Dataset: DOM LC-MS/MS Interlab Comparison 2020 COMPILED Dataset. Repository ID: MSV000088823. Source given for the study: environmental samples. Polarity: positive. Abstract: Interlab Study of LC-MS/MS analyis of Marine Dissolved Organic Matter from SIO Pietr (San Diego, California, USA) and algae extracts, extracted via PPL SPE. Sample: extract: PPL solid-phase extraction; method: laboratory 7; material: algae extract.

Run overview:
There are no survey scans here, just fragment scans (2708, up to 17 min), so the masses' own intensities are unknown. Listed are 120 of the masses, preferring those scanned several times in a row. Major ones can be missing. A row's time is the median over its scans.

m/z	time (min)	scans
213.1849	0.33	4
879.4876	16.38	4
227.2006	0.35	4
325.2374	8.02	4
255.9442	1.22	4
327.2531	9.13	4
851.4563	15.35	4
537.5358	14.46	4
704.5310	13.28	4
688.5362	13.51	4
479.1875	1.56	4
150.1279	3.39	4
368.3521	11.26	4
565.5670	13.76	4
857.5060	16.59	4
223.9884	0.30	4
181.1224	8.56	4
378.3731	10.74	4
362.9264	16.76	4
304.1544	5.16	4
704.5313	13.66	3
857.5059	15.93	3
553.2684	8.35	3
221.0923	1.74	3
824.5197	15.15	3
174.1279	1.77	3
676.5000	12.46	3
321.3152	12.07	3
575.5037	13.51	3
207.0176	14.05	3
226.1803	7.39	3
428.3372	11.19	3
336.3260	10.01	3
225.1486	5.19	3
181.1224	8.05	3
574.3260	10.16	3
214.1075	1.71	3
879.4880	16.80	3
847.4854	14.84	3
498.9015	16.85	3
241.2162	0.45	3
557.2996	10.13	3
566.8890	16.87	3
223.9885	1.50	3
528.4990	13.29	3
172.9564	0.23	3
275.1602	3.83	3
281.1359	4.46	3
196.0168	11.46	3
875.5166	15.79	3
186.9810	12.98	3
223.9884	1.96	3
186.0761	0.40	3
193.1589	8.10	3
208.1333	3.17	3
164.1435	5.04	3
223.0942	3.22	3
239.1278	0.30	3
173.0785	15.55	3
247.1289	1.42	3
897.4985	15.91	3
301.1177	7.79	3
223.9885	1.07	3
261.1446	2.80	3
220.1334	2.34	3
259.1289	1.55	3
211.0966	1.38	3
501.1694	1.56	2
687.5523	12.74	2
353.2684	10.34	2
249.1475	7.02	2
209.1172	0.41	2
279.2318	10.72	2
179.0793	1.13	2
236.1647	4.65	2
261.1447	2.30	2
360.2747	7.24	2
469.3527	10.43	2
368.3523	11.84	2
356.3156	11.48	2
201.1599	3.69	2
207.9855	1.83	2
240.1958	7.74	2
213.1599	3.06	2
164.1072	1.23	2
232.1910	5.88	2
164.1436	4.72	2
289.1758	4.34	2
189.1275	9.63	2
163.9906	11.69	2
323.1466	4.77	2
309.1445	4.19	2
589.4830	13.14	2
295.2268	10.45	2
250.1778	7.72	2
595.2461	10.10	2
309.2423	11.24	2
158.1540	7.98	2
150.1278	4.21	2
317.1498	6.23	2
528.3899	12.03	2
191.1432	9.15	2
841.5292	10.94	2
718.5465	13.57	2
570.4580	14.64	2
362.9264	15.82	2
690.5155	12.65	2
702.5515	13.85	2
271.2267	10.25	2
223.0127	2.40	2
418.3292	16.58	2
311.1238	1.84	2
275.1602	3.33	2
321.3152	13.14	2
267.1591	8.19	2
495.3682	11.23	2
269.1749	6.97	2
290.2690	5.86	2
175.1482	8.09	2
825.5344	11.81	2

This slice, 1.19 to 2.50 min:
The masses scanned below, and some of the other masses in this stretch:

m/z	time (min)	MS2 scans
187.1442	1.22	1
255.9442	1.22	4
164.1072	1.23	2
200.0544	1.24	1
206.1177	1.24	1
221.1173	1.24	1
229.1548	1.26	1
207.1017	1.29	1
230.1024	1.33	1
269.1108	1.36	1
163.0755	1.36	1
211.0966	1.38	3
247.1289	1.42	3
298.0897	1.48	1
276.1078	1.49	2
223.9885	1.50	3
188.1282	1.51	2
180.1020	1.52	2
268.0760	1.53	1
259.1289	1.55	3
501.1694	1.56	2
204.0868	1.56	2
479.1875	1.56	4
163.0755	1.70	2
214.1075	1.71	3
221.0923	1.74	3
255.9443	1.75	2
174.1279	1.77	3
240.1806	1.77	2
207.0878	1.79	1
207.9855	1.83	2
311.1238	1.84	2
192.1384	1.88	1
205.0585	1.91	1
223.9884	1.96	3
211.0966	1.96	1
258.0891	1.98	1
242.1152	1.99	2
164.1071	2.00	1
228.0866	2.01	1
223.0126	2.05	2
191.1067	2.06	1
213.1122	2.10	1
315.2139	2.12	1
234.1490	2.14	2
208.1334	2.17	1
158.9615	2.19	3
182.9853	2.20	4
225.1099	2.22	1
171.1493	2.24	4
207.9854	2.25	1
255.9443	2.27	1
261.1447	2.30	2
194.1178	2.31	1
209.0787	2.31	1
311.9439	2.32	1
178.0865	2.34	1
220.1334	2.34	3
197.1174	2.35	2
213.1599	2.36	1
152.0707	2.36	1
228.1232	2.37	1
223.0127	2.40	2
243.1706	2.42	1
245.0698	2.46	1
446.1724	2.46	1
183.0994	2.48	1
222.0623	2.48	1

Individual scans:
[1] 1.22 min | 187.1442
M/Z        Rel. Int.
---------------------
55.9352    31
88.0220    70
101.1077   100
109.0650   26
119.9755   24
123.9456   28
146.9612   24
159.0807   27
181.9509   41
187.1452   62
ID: C9H19N2O2+; most likely C9H18N2O2 as [M+H]+. No structure assigned.

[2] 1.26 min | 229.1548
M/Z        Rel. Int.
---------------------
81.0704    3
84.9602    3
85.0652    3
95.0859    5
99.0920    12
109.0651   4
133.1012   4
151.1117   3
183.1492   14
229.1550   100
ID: Best ion formula, uncertain: C11H21N2O3+. This ion alone may not settle the call. (p = 0.79).
Peaks:
81.0704 = C6H9+ loss of C5H12N2O3
85.0652 = C5H9O+ loss of C6H12N2O2
95.0859 = C7H11+ loss of C4H10N2O3
99.0920 = C5H11N2+ loss of C6H10O3
109.0651 = C7H9O+ loss of C4H12N2O2
133.1012 = C10H13+
151.1117 = C10H15O+ loss of CH6N2O2
183.1492 = C10H19N2O+ loss of CH2O2
229.1550 = C11H21N2O3+ precursor

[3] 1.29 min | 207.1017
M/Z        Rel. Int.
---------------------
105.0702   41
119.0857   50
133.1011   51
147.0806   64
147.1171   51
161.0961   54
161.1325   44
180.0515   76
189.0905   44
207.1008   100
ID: The ion is C12H15O3+. (p = 1.00).
Peaks:
105.0702 = C8H9+ loss of C4H6O3
119.0857 = C9H11+ loss of C3H4O3
133.1011 = C10H13+ loss of C2H2O3
147.0806 = C10H11O+ loss of C2H4O2
161.0961 = C11H13O+ loss of CH2O2
207.1008 = C12H15O3+ precursor

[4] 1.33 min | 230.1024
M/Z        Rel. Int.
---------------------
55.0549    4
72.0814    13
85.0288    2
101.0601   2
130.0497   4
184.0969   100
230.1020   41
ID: The ion is C10H16NO5+. (p = 1.00). Likely class: Carboxylic acids and derivatives.
Peaks:
72.0814 = C4H10N+ loss of C6H6O5
184.0969 = C9H14NO3+ loss of CH2O2
230.1020 = C10H16NO5+ precursor

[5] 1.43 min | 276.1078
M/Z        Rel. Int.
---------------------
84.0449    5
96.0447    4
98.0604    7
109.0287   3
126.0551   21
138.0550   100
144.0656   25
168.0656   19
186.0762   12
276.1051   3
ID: The ion is C11H18NO7+. (p = 1.00). Likely class: Organooxygen compounds.
Peaks:
84.0449 = C4H6NO+ loss of C7H12O6
96.0447 = C5H6NO+ loss of C6H12O6
98.0604 = C5H8NO+ loss of C6H10O6
126.0551 = C6H8NO2+ loss of C5H10O5
138.0550 = C7H8NO2+ loss of C4H10O5
144.0656 = C6H10NO3+ loss of C5H8O4
168.0656 = C8H10NO3+ loss of C3H8O4
186.0762 = C8H12NO4+ loss of C3H6O3

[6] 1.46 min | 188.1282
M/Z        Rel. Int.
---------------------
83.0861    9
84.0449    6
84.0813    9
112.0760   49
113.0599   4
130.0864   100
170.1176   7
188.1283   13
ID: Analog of 1-Acetylpiperidine-4-carboxylic acid (CC(=O)N1CCC(C(=O)O)CC1); mass difference +16.0313, +CH4. Ion C9H18NO3+, neutral C9H17NO3. The link is tentative.
Peaks:
83.0861 = C6H11+ loss of C3H7NO3
84.0449 = C4H6NO+ loss of C5H12O2
84.0813 = C5H10N+ loss of C4H8O3
112.0760 = C6H10NO+ loss of C3H8O2
130.0864 = C6H12NO2+ loss of C3H6O
170.1176 = C9H16NO2+ loss of H2O
188.1283 = C9H18NO3+ precursor

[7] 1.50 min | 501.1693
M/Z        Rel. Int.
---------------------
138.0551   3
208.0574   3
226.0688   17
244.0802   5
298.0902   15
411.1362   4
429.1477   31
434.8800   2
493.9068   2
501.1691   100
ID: The ion is C19H30N2NaO12+. (p = 0.99).
Peaks:
138.0551 = C7H8NO2+
226.0688 = C8H13NNaO5+
244.0802 = C8H15NNaO6+
298.0902 = C11H17NNaO7+
501.1691 = C19H30N2NaO12+ precursor

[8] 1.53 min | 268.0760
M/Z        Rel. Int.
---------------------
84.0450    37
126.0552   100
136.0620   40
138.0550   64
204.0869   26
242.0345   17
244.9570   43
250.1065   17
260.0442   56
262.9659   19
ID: By mass alone: 138.0550 C7H8NO2+, 126.0552 C6H8NO2+, 84.0450 C4H6NO+. Possible markers: 84.0450 (glutamate or glutamine fragment).

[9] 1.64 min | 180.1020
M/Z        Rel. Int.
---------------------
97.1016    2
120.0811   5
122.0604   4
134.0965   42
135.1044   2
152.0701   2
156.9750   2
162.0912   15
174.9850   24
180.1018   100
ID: C10H14NO2+; most likely C10H13NO2 as [M+H]+. No structure assigned. (p = 0.90).
Peaks:
97.1016 = C7H13+ loss of C3HNO2
120.0811 = C8H10N+ loss of C2H4O2
122.0604 = C7H8NO+ loss of C3H6O
134.0965 = C9H12N+ loss of CH2O2
152.0701 = C8H10NO2+ loss of C2H4
162.0912 = C10H12NO+ loss of H2O
180.1018 = C10H14NO2+ precursor
Candidates for C10H13NO2 [M+H]+, with the chance of each:
N-Methylphenylalanine, CNC(Cc1ccccc1)C(=O)O (0.44)
something else (0.56)

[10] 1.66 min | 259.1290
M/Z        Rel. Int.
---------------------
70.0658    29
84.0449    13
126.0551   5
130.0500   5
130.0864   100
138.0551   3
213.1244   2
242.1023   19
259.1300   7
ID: C11H19N2O5+; most likely C11H18N2O5 as [M+H]+. No structure assigned. (p = 1.00). Likely class: Carboxylic acids and derivatives.
Peaks:
70.0658 = C4H8N+ loss of C7H11NO5
84.0449 = C4H6NO+ loss of C7H13NO4
126.0551 = C6H8NO2+ loss of C5H11NO3
130.0500 = C5H8NO3+ loss of C6H11NO2
130.0864 = C6H12NO2+ loss of C5H7NO3
242.1023 = C11H16NO5+ loss of NH3
259.1300 = C11H19N2O5+ precursor
Candidates for C11H18N2O5 [M+H]+, with the chance of each:
COC(=O)C1CCCN1C(=O)CCC(N)C(=O)O (in silico) (0.14)
something else (0.86)

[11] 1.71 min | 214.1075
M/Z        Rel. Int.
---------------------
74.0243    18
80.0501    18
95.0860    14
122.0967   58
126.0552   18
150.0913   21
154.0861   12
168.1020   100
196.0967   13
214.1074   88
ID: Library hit: kainic acid; C10H15NO4; [M+H]+; C=C(C)C1CNC(C(=O)O)C1CC(=O)O. Class: Carboxylic acids and derivatives.
Peaks:
74.0243 = C2H4NO2+ loss of C8H12O2
80.0501 = C5H6N+ loss of C5H10O4
95.0860 = C7H11+ loss of C3H5NO4
122.0967 = C8H12N+ loss of C2H4O4
126.0552 = C6H8NO2+ loss of C4H8O2
150.0913 = C9H12NO+ loss of CH2O2 + H2O
154.0861 = C8H12NO2+ from *C1C(C(=C)C)CNC1C(=O)O
168.1020 = C9H14NO2+ loss of CH2O2
196.0967 = C10H14NO3+ loss of H2O
214.1074 = C10H16NO4+ precursor

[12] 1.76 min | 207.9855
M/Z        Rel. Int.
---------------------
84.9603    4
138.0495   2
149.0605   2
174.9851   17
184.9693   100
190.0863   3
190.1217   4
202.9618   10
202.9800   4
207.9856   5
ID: Likely inorganic or metal-containing ion. (p = 0.80)

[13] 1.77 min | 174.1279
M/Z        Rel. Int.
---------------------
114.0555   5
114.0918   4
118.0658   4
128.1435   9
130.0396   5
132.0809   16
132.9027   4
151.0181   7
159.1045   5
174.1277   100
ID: C12H16N+; most likely C12H15N as [M+H]+. No structure assigned.

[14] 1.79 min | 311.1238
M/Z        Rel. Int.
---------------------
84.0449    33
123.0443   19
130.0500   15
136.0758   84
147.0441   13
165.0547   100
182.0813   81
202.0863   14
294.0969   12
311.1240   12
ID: [M+H]+, C14H18N2O6, NC(CCC(=O)NC(Cc1ccc(O)cc1)C(=O)O)C(=O)O, Glutamyltyrosine [level 2]. Compound class: Organic acids and derivatives / Carboxylic acids and derivatives.
Peaks:
84.0449 = C4H6NO+
123.0443 = C7H7O2+ loss of C7H12N2O4
130.0500 = C5H8NO3+ from *C(=O)CCC(N)C(=O)O
136.0758 = C8H10NO+ tyrosine immonium
147.0441 = C9H7O2+ loss of C5H12N2O4
165.0547 = C9H9O3+ from *C(Cc1ccc(O)cc1)C(=O)O
182.0813 = C9H12NO3+ from *NC(Cc1ccc(O)cc1)C(=O)O
202.0863 = C12H12NO2+ loss of C2H7NO4
311.1240 = C14H19N2O6+ precursor

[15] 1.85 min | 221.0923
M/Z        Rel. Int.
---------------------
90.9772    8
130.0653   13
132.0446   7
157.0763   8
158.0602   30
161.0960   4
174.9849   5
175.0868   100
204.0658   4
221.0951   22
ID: C11H13N2O3+; most likely C11H12N2O3 as [M+H]+. No structure assigned. (p = 0.93).
Peaks:
130.0653 = C9H8N+ loss of C2H5NO3
132.0446 = C8H6NO+ loss of C3H7NO2
157.0763 = C10H9N2+ loss of CH2O2 + H2O
158.0602 = C10H8NO+ loss of CH5NO2
175.0868 = C10H11N2O+ loss of CH2O2
221.0951 = C11H13N2O3+ precursor
Candidates for C11H12N2O3 [M+H]+, with the chance of each:
Oxindolylalanine, NC(CC1C(=O)Nc2ccccc21)C(=O)O (0.50)
O=C(O)C1CC2c3ccccc3NOC2N1 (0.04)
2-(3-amino-2-oxo-3,4-dihydro-1H-quinolin-4-yl)acetic acid, NC1C(=O)Nc2ccccc2C1CC(=O)O (0.04)
O=C(O)C1CC2(O)c3ccccc3NC2N1 (0.03)
something else (0.39)

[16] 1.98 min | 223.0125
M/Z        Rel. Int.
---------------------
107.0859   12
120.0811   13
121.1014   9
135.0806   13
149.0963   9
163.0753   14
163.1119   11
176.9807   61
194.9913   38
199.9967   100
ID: Not annotated.

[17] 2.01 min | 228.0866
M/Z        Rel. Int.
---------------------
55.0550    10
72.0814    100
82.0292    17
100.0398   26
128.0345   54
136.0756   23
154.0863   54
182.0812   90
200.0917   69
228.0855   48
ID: The ion is C10H14NO5+. (p = 1.00). Likely class: Carboxylic acids and derivatives.
Peaks:
55.0550 = C4H7+ loss of C6H7NO5
72.0814 = C4H10N+ loss of C6H4O5
82.0292 = C4H4NO+ loss of C6H10O4
100.0398 = C4H6NO2+ loss of C6H8O3
128.0345 = C5H6NO3+ loss of C5H8O2
136.0756 = C8H10NO+ loss of C2H4O4
154.0863 = C8H12NO2+ loss of C2H2O3
182.0812 = C9H12NO3+ loss of CH2O2
200.0917 = C9H14NO4+ loss of CO
228.0855 = C10H14NO5+ precursor

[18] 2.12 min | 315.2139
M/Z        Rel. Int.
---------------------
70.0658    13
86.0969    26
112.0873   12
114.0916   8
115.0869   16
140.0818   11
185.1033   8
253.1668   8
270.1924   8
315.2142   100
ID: C13H27N6O3+; most likely C13H26N6O3 as [M+H]+. No structure assigned. (p = 0.88). Likely class: Carboxylic acids and derivatives.
Peaks:
70.0658 = C4H8N+
86.0969 = C5H12N+
112.0873 = C5H10N3+
114.0916 = C6H12NO+
115.0869 = C5H11N2O+
140.0818 = C6H10N3O+ loss of C7H17N3O2
185.1033 = C7H13N4O2+ loss of C6H14N2O
253.1668 = C12H21N4O2+ loss of CH6N2O
270.1924 = C12H24N5O2+ loss of CH3NO
315.2142 = C13H27N6O3+ precursor

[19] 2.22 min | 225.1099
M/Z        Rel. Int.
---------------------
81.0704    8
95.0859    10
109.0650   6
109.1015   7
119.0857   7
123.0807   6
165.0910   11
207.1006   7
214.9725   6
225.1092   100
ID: Best ion formula, uncertain: C10H18NaO4+. (p = 0.56).
Peaks:
81.0704 = C6H9+ loss of C4H9NaO4
95.0859 = C7H11+ loss of C3H7NaO4
109.0650 = C7H9O+
109.1015 = C8H13+ loss of C2H5NaO4
119.0857 = C9H11+
123.0807 = C8H11O+
165.0910 = C10H13O2+
207.1006 = C10H16NaO3+ loss of H2O
225.1092 = C10H18NaO4+ precursor

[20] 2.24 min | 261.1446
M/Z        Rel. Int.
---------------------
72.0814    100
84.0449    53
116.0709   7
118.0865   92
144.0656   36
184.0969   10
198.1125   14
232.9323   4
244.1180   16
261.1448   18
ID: C11H21N2O5+; most likely C11H20N2O5 as [M+H]+. No structure assigned. (p = 0.98). Likely class: Carboxylic acids and derivatives.
Peaks:
72.0814 = C4H10N+ loss of C7H11NO5
84.0449 = C4H6NO+ loss of C7H15NO4
116.0709 = C5H10NO2+ loss of C6H11NO3
118.0865 = C5H12NO2+ loss of C6H9NO3
144.0656 = C6H10NO3+ loss of C5H11NO2
184.0969 = C9H14NO3+ loss of C2H7NO2
198.1125 = C10H16NO3+ loss of CH5NO2
244.1180 = C11H18NO5+ loss of NH3
261.1448 = C11H21N2O5+ precursor
Candidates for C11H20N2O5 [M+H]+, with the chance of each:
COC(=O)C(N)CCC(=O)NC(C(=O)O)C(C)C (in silico) (0.12)
something else (0.88)

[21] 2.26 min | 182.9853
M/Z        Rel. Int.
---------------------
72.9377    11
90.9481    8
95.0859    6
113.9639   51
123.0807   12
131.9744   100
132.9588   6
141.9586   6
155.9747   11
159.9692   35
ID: Likely iron adduct ion: FeC5H7N2O2+. A better scan would help confirm this. (p = 0.92)

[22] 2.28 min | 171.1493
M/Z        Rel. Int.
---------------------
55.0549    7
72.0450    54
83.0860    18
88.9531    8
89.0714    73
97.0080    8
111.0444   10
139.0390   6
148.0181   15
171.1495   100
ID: C9H19N2O+; most likely C9H18N2O as [M+H]+. No structure assigned. (p = 0.89).
Peaks:
55.0549 = C4H7+ loss of C5H12N2O
72.0450 = C3H6NO+ loss of C6H13N
83.0860 = C6H11+ loss of C3H8N2O
89.0714 = C3H9N2O+ loss of C6H10
171.1495 = C9H19N2O+ precursor
Candidates for C9H18N2O [M+H]+, with the chance of each:
3-Cyclohexyl-1,1-dimethylurea, CN(C)C(=O)NC1CCCCC1 (0.34)
something else (0.66)

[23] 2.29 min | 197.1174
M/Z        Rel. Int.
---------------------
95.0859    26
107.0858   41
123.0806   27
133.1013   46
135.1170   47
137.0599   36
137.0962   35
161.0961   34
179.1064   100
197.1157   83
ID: Formula C11H16O3, ion [M+H]+. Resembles Loliolide (CC1(C)CC(O)CC2(C)OC(=O)C=C12) but not peak for peak; possibly an isomer. (Organoheterocyclic compounds / Benzofurans).
Peaks:
95.0859 = C7H11+ loss of C4H6O3
107.0858 = C8H11+ loss of C3H6O3
123.0806 = C8H11O+ loss of C3H6O2
133.1013 = C10H13+ loss of CH2O2 + H2O
135.1170 = C10H15+ loss of CH2O3
137.0599 = C8H9O2+ loss of C3H8O
137.0962 = C9H13O+ loss of C2H4O2
161.0961 = C11H13O+ loss of 2 H2O
179.1064 = C11H15O2+ loss of H2O
197.1157 = C11H17O3+ precursor

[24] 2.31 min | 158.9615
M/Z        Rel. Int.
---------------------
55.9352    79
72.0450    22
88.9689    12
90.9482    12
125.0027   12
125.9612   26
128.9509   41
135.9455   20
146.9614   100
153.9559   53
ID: Likely salt cluster ion. (p = 0.97)

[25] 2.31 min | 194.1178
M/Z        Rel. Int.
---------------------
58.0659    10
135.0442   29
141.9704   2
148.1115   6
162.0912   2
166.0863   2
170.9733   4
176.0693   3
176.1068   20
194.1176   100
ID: C11H16NO2+; most likely C11H15NO2 as [M+H]+. No structure assigned. (p = 0.80).
Peaks:
58.0659 = C3H8N+ loss of C8H8O2
135.0442 = C8H7O2+ loss of C3H9N
162.0912 = C10H12NO+ loss of CH4O
166.0863 = C9H12NO2+ loss of C2H4
176.1068 = C11H14NO+ loss of H2O
194.1176 = C11H16NO2+ precursor
Candidates for C11H15NO2 [M+H]+, with the chance of each:
2-phenyl-2-(propylamino)acetic acid, CCCNC(C(=O)O)c1ccccc1 (0.06)
2-phenyl-2-(trimethylazaniumyl)acetate, C[N+](C)(C)C(C(=O)[O-])c1ccccc1 (0.06)
something else (0.88)

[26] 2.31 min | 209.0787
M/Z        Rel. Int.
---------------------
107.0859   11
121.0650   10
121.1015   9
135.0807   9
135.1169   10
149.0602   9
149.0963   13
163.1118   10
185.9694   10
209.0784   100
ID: C9H14NaO4+; most likely C9H14O4 as [M+Na]+. No structure assigned. This ion alone may not settle the call. (p = 0.85).
Peaks:
107.0859 = C8H11+ loss of CH3NaO4
121.0650 = C8H9O+
135.0807 = C9H11O+
149.0602 = C9H9O2+
209.0784 = C9H14NaO4+ precursor

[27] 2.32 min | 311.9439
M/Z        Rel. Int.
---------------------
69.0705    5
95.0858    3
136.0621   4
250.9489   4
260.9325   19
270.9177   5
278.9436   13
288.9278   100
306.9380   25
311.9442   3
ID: Likely inorganic or metal-containing ion. (p = 0.80)

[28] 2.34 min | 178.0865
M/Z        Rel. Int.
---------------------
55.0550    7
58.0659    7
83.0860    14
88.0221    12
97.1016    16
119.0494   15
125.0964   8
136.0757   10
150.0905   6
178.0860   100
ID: The ion is C10H12NO2+.

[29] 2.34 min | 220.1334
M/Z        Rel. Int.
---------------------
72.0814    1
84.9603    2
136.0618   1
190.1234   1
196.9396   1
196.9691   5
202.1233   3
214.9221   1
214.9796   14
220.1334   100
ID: The ion is C13H18NO2+. A better scan would help confirm this.

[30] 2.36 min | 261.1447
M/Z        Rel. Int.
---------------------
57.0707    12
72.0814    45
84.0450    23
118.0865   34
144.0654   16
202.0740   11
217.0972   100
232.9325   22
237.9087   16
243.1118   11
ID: The ion is C11H21N2O5+. A better scan would help confirm this.

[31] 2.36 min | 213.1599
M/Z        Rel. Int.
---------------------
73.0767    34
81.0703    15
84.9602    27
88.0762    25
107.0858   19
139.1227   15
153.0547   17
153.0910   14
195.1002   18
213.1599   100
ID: Best ion formula, uncertain: C11H21N2O2+. (p = 0.76).
Peaks:
73.0767 = C3H9N2+ loss of C8H12O2
81.0703 = C6H9+ loss of C5H12N2O2
88.0762 = C4H10NO+ loss of C7H11NO
107.0858 = C8H11+ loss of C3H10N2O2
139.1227 = C8H15N2+ loss of C3H6O2
153.0910 = C9H13O2+ loss of C2H8N2
213.1599 = C11H21N2O2+ precursor

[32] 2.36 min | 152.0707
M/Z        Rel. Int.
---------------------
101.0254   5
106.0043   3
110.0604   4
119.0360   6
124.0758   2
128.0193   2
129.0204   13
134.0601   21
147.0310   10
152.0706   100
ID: The ion is C8H10NO2+. (p = 1.00).
Peaks:
110.0604 = C6H8NO+ loss of C2H2O
119.0360 = C7H5NO+•
124.0758 = C7H10NO+ loss of CO
134.0601 = C8H8NO+ loss of H2O
152.0706 = C8H10NO2+ precursor

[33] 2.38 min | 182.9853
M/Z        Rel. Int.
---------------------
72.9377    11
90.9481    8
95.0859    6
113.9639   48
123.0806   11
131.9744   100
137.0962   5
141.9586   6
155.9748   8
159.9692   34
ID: Likely iron adduct ion: FeC5H7N2O2+. A better scan would help confirm this. (p = 0.92)

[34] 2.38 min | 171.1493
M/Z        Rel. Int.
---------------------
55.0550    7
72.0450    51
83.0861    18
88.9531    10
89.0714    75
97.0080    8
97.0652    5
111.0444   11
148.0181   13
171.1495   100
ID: C9H19N2O+; most likely C9H18N2O as [M+H]+. No structure assigned. (p = 0.89).
Peaks:
55.0550 = C4H7+ loss of C5H12N2O
72.0450 = C3H6NO+ loss of C6H13N
83.0861 = C6H11+ loss of C3H8N2O
89.0714 = C3H9N2O+ loss of C6H10
97.0652 = C6H9O+ loss of C3H10N2
171.1495 = C9H19N2O+ precursor
Candidates for C9H18N2O [M+H]+, with the chance of each:
3-Cyclohexyl-1,1-dimethylurea, CN(C)C(=O)NC1CCCCC1 (0.34)
something else (0.66)

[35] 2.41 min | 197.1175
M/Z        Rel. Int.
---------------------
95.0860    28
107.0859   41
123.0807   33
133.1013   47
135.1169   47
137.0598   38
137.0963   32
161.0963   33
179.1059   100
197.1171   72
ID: Neutral losses: 2 H2O to 161.0963, C2H4O2 to 137.0963, CH2O2 + H2O to 133.1013. By mass alone: 137.0963 C9H13O+, 135.1169 C10H15+, 133.1013 C10H13+, 123.0807 C8H11O+, 107.0859 C8H11+, 95.0860 C7H11+.

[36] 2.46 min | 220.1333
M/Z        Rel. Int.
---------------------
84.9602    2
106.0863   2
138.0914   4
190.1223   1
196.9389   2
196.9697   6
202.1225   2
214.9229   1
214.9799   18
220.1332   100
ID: The ion is C13H18NO2+. A better scan would help confirm this.

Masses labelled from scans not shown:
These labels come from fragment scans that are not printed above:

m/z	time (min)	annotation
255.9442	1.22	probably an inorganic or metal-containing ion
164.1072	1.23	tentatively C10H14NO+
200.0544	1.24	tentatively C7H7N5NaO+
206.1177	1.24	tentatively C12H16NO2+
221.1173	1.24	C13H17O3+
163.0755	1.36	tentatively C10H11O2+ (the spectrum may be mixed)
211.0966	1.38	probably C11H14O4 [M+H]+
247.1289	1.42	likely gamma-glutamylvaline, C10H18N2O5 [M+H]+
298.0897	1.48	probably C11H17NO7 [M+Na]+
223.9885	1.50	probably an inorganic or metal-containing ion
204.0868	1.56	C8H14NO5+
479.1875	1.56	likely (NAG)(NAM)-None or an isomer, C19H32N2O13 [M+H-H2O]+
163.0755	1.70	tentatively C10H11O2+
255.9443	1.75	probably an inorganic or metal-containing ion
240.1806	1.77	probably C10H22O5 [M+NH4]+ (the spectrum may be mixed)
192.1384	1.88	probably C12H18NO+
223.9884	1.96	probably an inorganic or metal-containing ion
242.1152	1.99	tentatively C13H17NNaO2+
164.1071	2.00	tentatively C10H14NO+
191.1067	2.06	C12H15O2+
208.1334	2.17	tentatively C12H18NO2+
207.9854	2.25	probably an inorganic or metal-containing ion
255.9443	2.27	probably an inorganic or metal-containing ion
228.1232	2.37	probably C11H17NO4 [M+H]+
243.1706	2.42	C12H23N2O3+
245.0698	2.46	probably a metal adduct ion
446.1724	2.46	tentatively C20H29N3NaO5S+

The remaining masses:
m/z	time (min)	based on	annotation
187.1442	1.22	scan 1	probably C9H18N2O2 [M+H]+
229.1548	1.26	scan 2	tentatively C11H21N2O3+
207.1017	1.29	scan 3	C12H15O3+
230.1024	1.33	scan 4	C10H16NO5+
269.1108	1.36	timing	probably [M+Na]+ of the molecule that gives 247.1289 (likely gamma-glutamylvaline)
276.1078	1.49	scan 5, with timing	probably [M+H]+ of the molecule that gives 298.0897 (C11H17NO7)
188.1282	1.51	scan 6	C9H18NO3+
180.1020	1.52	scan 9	probably C10H13NO2 [M+H]+
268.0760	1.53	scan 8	unknown
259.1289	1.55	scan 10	probably C11H18N2O5 [M+H]+
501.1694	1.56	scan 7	C19H30N2NaO12+
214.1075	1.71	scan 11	putatively kainic acid, C10H15NO4 [M+H]+
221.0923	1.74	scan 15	probably C11H12N2O3 [M+H]+
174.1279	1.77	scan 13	probably C12H15N [M+H]+
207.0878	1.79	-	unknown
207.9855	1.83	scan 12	probably an inorganic or metal-containing ion
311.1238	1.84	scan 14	putatively Glutamyltyrosine, C14H18N2O6 [M+H]+
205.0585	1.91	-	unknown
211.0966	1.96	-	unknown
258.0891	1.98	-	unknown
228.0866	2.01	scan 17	C10H14NO5+
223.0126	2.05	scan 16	unknown
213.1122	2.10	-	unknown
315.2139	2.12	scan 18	probably C13H26N6O3 [M+H]+
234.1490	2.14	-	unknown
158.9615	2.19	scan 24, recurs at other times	probably a salt cluster ion (perhaps background, or a peak's tail)
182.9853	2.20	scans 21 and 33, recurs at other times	probably an iron adduct ion (perhaps background, or a peak's tail)
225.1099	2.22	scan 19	tentatively C10H18NaO4+
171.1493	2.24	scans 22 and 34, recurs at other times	probably C9H18N2O [M+H]+ (perhaps background, or a peak's tail)
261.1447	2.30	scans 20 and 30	probably C11H20N2O5 [M+H]+
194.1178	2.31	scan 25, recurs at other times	probably C11H15NO2 [M+H]+ (perhaps background, or a peak's tail)
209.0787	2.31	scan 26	probably C9H14O4 [M+Na]+
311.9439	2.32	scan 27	probably an inorganic or metal-containing ion
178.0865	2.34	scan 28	probably C10H12NO2+
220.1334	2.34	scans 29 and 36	probably C13H18NO2+
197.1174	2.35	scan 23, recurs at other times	tentatively Loliolide or an isomer, C11H16O3 [M+H]+ (perhaps background, or a peak's tail)
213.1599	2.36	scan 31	tentatively C11H21N2O2+
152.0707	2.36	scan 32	C8H10NO2+
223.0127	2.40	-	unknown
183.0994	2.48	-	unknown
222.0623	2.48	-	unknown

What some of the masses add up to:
- At 1.42 min, 2 masses probably come from one molecule, likely gamma-glutamylvaline (C10H18N2O5): 247.1289 [M+H]+ and 269.1108 [M+Na]+.
- At 1.48 min, 2 masses probably come from one molecule, C11H17NO7: 298.0897 [M+Na]+ and 276.1078 [M+H]+.